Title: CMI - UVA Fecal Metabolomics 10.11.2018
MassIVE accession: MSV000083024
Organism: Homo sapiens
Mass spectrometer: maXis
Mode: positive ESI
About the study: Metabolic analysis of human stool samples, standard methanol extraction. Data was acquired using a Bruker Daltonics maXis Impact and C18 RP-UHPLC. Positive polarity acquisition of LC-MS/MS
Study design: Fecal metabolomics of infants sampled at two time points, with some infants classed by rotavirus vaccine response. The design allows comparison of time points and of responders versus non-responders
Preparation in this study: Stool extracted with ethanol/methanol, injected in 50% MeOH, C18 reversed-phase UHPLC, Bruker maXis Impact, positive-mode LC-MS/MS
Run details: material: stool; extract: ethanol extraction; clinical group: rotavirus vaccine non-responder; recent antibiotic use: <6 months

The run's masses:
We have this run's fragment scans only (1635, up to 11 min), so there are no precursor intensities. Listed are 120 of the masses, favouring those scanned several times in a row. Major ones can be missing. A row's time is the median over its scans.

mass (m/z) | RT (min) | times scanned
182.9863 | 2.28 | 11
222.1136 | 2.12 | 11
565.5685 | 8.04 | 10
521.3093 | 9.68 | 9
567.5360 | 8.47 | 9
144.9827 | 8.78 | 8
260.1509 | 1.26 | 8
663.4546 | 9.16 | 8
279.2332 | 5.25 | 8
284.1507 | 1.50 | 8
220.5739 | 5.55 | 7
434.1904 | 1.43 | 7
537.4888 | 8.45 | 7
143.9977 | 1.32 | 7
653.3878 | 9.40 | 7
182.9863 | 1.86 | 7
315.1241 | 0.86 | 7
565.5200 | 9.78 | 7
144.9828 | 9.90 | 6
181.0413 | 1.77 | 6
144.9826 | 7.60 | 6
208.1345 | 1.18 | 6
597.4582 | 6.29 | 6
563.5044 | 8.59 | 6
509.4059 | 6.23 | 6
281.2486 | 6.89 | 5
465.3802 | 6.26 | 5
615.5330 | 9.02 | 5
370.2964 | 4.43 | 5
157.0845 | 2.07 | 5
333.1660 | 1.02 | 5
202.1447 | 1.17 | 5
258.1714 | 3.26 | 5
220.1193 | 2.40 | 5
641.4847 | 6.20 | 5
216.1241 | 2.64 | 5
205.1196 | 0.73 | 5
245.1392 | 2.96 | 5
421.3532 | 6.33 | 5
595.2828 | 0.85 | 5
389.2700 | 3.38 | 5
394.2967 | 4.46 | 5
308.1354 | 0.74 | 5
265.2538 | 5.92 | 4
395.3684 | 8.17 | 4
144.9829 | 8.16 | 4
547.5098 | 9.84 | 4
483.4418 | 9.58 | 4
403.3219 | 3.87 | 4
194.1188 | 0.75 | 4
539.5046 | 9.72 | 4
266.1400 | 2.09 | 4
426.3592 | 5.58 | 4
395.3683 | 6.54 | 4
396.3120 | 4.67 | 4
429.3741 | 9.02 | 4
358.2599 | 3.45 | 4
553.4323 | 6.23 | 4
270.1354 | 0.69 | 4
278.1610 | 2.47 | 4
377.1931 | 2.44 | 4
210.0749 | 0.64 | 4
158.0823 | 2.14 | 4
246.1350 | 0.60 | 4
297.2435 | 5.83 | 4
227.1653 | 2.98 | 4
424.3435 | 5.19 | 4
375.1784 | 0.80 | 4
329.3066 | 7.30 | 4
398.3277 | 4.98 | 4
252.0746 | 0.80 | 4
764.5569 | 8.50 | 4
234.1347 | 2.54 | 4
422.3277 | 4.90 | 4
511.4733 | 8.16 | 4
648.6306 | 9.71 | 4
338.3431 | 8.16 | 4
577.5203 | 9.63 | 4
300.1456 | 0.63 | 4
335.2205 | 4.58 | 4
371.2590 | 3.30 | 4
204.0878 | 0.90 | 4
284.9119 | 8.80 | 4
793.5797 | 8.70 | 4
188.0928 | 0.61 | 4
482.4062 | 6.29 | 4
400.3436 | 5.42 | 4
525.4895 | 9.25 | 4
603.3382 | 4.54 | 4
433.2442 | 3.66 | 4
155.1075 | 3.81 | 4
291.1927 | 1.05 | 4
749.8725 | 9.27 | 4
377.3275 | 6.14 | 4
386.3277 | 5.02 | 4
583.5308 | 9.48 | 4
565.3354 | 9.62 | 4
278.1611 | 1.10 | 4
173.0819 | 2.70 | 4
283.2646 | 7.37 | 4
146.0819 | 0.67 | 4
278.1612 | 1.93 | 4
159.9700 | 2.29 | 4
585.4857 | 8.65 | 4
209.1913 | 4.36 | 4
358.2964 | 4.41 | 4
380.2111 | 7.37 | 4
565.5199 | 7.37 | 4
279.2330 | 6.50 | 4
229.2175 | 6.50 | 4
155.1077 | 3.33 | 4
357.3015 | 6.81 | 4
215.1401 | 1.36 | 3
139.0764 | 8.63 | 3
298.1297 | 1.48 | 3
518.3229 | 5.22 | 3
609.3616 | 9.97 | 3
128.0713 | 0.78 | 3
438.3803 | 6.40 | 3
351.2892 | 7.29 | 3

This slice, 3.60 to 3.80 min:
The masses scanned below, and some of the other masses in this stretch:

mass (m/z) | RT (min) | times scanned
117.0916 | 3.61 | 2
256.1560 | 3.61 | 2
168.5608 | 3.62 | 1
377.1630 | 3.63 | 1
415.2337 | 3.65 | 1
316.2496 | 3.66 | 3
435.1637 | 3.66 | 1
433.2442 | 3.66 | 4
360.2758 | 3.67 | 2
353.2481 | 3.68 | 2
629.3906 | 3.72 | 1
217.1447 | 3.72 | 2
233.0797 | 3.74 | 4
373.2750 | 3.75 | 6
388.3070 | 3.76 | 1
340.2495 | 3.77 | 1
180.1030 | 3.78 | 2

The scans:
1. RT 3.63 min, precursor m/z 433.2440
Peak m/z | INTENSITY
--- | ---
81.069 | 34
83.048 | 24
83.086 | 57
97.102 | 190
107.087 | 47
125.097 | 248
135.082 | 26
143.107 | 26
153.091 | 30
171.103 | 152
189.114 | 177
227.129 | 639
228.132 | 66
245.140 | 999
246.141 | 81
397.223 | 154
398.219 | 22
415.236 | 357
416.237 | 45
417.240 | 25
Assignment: Best ion formula, uncertain: C21H37O9+.
Peak assignments: 415.236 C21H35O8+ (loss of H2O); 397.223 C21H33O7+ (loss of 2 H2O); 245.140 C12H21O5+; 227.129 C12H19O4+; 189.114 C9H17O4+; 171.103 C9H15O3+; 125.097 C8H13O+; 107.087 C8H11+; 97.102 C7H13+; 83.086 C6H11+

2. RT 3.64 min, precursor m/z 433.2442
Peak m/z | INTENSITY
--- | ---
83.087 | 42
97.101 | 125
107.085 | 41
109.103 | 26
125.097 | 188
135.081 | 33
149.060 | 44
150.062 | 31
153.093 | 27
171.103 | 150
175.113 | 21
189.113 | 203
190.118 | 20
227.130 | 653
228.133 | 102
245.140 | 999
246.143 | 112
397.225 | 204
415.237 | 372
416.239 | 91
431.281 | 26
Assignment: Best ion formula, uncertain: C21H37O9+.
Peak assignments: 397.225 C21H33O7+ (loss of 2 H2O); 245.140 C12H21O5+; 227.130 C12H19O4+; 189.113 C9H17O4+; 171.103 C9H15O3+; 149.060 C9H9O2+; 125.097 C8H13O+; 107.085 C8H11+; 97.101 C7H13+; 83.087 C6H11+

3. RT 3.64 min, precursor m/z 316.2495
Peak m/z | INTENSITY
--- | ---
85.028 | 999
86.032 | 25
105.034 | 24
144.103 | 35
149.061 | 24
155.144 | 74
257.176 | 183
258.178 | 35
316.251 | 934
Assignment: Level 3: CAR 10:0 | C17H33NO4 | [M+H]+.
Peak assignments: 316.251 precursor; 257.176 C14H25O4+ (loss of C3H9N); 155.144 C10H19O+; 85.028 C4H5O2+

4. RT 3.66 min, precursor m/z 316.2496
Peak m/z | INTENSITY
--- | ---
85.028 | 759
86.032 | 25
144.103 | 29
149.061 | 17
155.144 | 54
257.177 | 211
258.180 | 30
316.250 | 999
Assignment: Lipid: CAR 10:0 (C17H33NO4, [M+H]+).
Peak assignments: 316.250 precursor; 257.177 C14H25O4+ (loss of C3H9N); 155.144 C10H19O+; 85.028 C4H5O2+

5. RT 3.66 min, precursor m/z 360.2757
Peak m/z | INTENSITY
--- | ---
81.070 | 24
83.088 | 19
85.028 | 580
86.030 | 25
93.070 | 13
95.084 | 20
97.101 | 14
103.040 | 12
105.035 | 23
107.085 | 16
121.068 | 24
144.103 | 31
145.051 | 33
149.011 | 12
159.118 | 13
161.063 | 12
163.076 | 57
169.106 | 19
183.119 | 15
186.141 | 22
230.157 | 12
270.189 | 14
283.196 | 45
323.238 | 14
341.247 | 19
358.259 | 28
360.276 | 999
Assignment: acylcarnitine; CAR 12:0;O; C19H37NO5; [M+H]+.
Peak assignments: 360.276 precursor; 163.076 C10H11O2+; 145.051 C6H9O4+; 144.103 C7H14NO2+; 85.028 C4H5O2+; 81.070 C6H9+

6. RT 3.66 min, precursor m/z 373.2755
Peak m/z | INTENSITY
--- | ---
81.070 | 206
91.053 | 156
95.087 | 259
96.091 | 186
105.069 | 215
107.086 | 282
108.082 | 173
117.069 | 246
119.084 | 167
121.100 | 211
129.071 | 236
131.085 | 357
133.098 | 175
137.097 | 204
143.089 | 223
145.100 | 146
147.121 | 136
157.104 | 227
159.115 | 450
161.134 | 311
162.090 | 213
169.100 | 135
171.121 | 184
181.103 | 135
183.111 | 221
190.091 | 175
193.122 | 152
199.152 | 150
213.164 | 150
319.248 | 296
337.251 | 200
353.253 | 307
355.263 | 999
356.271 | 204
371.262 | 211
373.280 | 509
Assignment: Mass differences fit H2O to 355.263. Fragments with one fitting formula: 161.134 C12H17+, 137.097 C9H13O+, 131.085 C10H11+, 129.071 C10H9+, 107.086 C8H11+, 105.069 C8H9+, 81.070 C6H9+.

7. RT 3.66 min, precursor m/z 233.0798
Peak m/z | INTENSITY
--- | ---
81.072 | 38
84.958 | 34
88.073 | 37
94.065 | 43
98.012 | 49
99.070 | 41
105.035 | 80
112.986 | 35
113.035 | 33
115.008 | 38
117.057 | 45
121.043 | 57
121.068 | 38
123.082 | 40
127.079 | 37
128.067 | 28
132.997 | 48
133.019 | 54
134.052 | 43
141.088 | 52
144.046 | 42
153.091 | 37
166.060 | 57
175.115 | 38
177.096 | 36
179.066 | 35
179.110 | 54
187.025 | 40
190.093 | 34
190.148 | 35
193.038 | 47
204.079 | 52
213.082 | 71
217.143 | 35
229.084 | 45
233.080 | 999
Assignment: Best ion formula, uncertain: C11H14NaO4+. This scan alone may not settle the call.

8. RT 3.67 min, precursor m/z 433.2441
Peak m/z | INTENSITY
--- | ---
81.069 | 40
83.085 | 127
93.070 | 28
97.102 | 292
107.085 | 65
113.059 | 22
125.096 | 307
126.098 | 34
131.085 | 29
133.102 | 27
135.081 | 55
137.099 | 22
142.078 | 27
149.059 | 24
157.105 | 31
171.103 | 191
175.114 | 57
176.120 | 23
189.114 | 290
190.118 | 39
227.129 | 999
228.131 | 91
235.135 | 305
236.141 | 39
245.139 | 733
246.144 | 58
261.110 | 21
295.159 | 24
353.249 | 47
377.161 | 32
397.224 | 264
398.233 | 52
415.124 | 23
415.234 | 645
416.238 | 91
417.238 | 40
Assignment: Best ion formula, uncertain: C21H37O9+.
Peak assignments: 415.234 C21H35O8+ (loss of H2O); 397.224 C21H33O7+ (loss of 2 H2O); 245.139 C12H21O5+; 235.135 C14H19O3+; 227.129 C12H19O4+; 171.103 C9H15O3+; 135.081 C9H11O+; 125.096 C8H13O+; 107.085 C8H11+; 97.102 C7H13+; 83.085 C6H11+

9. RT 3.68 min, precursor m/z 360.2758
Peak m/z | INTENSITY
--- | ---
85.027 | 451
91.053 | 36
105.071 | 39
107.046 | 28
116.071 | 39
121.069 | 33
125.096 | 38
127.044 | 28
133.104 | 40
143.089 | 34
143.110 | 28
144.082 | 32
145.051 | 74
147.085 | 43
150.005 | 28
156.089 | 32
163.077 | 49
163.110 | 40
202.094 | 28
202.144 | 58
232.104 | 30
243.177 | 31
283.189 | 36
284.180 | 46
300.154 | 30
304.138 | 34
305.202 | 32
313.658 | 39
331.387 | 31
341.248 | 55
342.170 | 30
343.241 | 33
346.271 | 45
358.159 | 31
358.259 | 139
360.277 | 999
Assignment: Best ion formula, uncertain: C19H38NO5+.

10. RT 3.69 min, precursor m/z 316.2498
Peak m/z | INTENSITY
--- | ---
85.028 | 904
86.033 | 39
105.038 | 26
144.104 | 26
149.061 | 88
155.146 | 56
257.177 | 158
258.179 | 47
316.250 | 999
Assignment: The ion is C17H34NO4+.
Peak assignments: 316.250 precursor; 257.177 C14H25O4+ (loss of C3H9N); 149.061 C9H9O2+; 85.028 C4H5O2+

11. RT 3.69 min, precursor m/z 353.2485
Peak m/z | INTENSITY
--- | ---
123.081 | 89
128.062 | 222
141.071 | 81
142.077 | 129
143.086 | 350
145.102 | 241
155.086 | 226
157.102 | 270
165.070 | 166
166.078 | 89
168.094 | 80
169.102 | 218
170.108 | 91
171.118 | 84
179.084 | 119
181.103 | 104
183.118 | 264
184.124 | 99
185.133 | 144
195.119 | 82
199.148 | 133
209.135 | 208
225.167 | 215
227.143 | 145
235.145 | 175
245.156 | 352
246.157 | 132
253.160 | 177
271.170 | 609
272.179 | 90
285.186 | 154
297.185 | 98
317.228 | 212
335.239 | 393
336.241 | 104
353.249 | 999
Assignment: The ion is C24H33O2+.
Peak assignments: 353.249 precursor; 335.239 C24H31O+ (loss of H2O); 317.228 C24H29+ (loss of 2 H2O); 297.185 C20H25O2+ (loss of C4H8); 285.186 C19H25O2+ (loss of C5H8); 272.179 C18H24O2+•; 271.170 C18H23O2+ (loss of C6H10); 253.160 C18H21O+; 245.156 C16H21O2+; 227.143 C16H19O+; 209.135 C16H17+; 199.148 C15H19+; 185.133 C14H17+; 183.118 C14H15+; 181.103 C14H13+; 171.118 C13H15+; 169.102 C13H13+; 168.094 C13H12+•; 166.078 C13H10+•; 165.070 C13H9+; 157.102 C12H13+; 155.086 C12H11+; 145.102 C11H13+; 143.086 C11H11+; 142.077 C11H10+•; 141.071 C11H9+; 128.062 C10H8+•; 123.081 C8H11O+

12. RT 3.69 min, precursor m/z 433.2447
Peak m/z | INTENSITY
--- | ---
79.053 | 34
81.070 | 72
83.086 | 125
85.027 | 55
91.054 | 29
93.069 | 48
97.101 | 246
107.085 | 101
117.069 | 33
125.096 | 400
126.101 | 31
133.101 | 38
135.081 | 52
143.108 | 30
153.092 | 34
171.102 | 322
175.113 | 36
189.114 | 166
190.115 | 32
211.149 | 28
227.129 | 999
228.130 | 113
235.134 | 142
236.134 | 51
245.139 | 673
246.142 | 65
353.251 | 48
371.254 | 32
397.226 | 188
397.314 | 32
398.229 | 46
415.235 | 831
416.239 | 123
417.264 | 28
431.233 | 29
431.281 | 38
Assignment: Best ion formula, uncertain: C21H37O9+.
Peak assignments: 415.235 C21H35O8+ (loss of H2O); 245.139 C12H21O5+; 235.134 C14H19O3+; 227.129 C12H19O4+; 171.102 C9H15O3+; 135.081 C9H11O+; 125.096 C8H13O+; 107.085 C8H11+; 97.101 C7H13+; 83.086 C6H11+; 81.070 C6H9+

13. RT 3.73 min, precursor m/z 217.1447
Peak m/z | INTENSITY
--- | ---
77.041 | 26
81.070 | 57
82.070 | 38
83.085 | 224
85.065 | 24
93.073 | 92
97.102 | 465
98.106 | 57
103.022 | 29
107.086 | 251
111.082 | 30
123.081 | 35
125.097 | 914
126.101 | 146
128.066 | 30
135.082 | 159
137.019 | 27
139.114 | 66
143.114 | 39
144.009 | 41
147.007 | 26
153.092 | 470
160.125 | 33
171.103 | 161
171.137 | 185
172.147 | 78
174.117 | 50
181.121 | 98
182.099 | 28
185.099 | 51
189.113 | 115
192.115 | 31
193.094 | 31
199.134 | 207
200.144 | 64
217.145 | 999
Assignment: The ion is C11H21O4+.
Peak assignments: 217.145 precursor; 199.134 C11H19O3+ (loss of H2O); 189.113 C9H17O4+ (loss of C2H4); 171.103 C9H15O3+ (loss of C2H6O); 153.092 C9H13O2+; 125.097 C8H13O+ (loss of C3H8O3); 107.086 C8H11+; 97.102 C7H13+; 83.085 C6H11+; 81.070 C6H9+

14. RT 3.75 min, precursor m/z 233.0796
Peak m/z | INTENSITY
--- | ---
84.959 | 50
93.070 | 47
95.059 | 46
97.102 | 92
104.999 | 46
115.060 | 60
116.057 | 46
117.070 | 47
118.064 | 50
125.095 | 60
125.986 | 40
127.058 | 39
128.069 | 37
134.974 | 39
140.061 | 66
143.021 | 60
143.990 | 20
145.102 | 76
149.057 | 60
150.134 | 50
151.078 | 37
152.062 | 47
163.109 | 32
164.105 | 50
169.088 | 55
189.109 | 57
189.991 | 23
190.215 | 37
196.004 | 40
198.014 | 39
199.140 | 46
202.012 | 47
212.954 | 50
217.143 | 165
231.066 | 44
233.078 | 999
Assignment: Best ion formula, uncertain: C11H14NaO4+. This scan alone may not settle the call.

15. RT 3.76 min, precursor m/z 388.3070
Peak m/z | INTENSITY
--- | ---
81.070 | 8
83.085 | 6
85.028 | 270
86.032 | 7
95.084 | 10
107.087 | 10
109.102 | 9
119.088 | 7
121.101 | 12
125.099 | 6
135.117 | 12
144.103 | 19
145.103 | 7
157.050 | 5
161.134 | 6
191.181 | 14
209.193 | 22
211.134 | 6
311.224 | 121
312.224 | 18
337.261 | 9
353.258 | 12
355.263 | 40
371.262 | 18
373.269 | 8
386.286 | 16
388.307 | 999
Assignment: Level 3: CAR 14:0;O | C21H41NO5 | [M+H]+.
Peak assignments: 388.307 precursor; 311.224 C18H31O4+; 191.181 C14H23+; 144.103 C7H14NO2+; 135.117 C10H15+; 121.101 C9H13+; 85.028 C4H5O2+

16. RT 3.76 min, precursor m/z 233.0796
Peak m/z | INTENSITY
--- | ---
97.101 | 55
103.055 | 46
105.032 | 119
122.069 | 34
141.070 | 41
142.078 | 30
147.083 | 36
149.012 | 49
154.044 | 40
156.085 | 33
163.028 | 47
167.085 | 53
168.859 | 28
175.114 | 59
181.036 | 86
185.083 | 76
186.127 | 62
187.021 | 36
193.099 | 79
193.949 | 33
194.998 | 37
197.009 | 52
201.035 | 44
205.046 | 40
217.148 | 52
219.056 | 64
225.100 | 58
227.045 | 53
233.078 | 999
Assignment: Best ion formula, uncertain: C11H14NaO4+. This scan alone may not settle the call.

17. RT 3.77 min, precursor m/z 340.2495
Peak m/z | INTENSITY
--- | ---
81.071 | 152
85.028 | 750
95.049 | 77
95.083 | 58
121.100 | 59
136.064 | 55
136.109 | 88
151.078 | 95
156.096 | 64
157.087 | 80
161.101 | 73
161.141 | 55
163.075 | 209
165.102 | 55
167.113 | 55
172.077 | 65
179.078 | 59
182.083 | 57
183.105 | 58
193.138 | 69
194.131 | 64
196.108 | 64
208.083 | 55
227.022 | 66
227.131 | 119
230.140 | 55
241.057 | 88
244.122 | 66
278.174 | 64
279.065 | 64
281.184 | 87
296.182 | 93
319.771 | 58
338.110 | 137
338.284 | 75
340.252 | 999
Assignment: Fragments with one fitting formula: 161.141 C6H17N4O+, 157.087 C8H13O3+. Formula candidates: C19H34NO4+ 0.36.

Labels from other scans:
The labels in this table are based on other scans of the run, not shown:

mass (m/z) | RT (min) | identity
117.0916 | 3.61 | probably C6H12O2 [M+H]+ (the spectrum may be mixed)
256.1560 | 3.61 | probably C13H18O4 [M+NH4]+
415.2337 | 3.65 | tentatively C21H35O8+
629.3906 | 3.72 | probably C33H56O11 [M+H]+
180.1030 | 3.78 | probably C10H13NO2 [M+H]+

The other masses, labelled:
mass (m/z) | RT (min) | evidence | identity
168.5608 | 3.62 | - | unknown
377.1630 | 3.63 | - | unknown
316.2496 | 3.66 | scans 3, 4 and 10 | CAR 10:0, C17H33NO4 [M+H]+
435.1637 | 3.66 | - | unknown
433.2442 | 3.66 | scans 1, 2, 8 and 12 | tentatively C21H37O9+
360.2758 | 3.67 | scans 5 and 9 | CAR 12:0;O, C19H37NO5 [M+H]+
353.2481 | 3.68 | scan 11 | C24H33O2+
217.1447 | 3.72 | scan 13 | C11H21O4+
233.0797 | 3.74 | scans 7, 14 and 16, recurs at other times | tentatively C11H14NaO4+ (perhaps background, or a peak's tail)
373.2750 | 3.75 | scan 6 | unknown
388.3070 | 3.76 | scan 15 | CAR 14:0;O, C21H41NO5 [M+H]+
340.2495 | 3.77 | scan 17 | unknown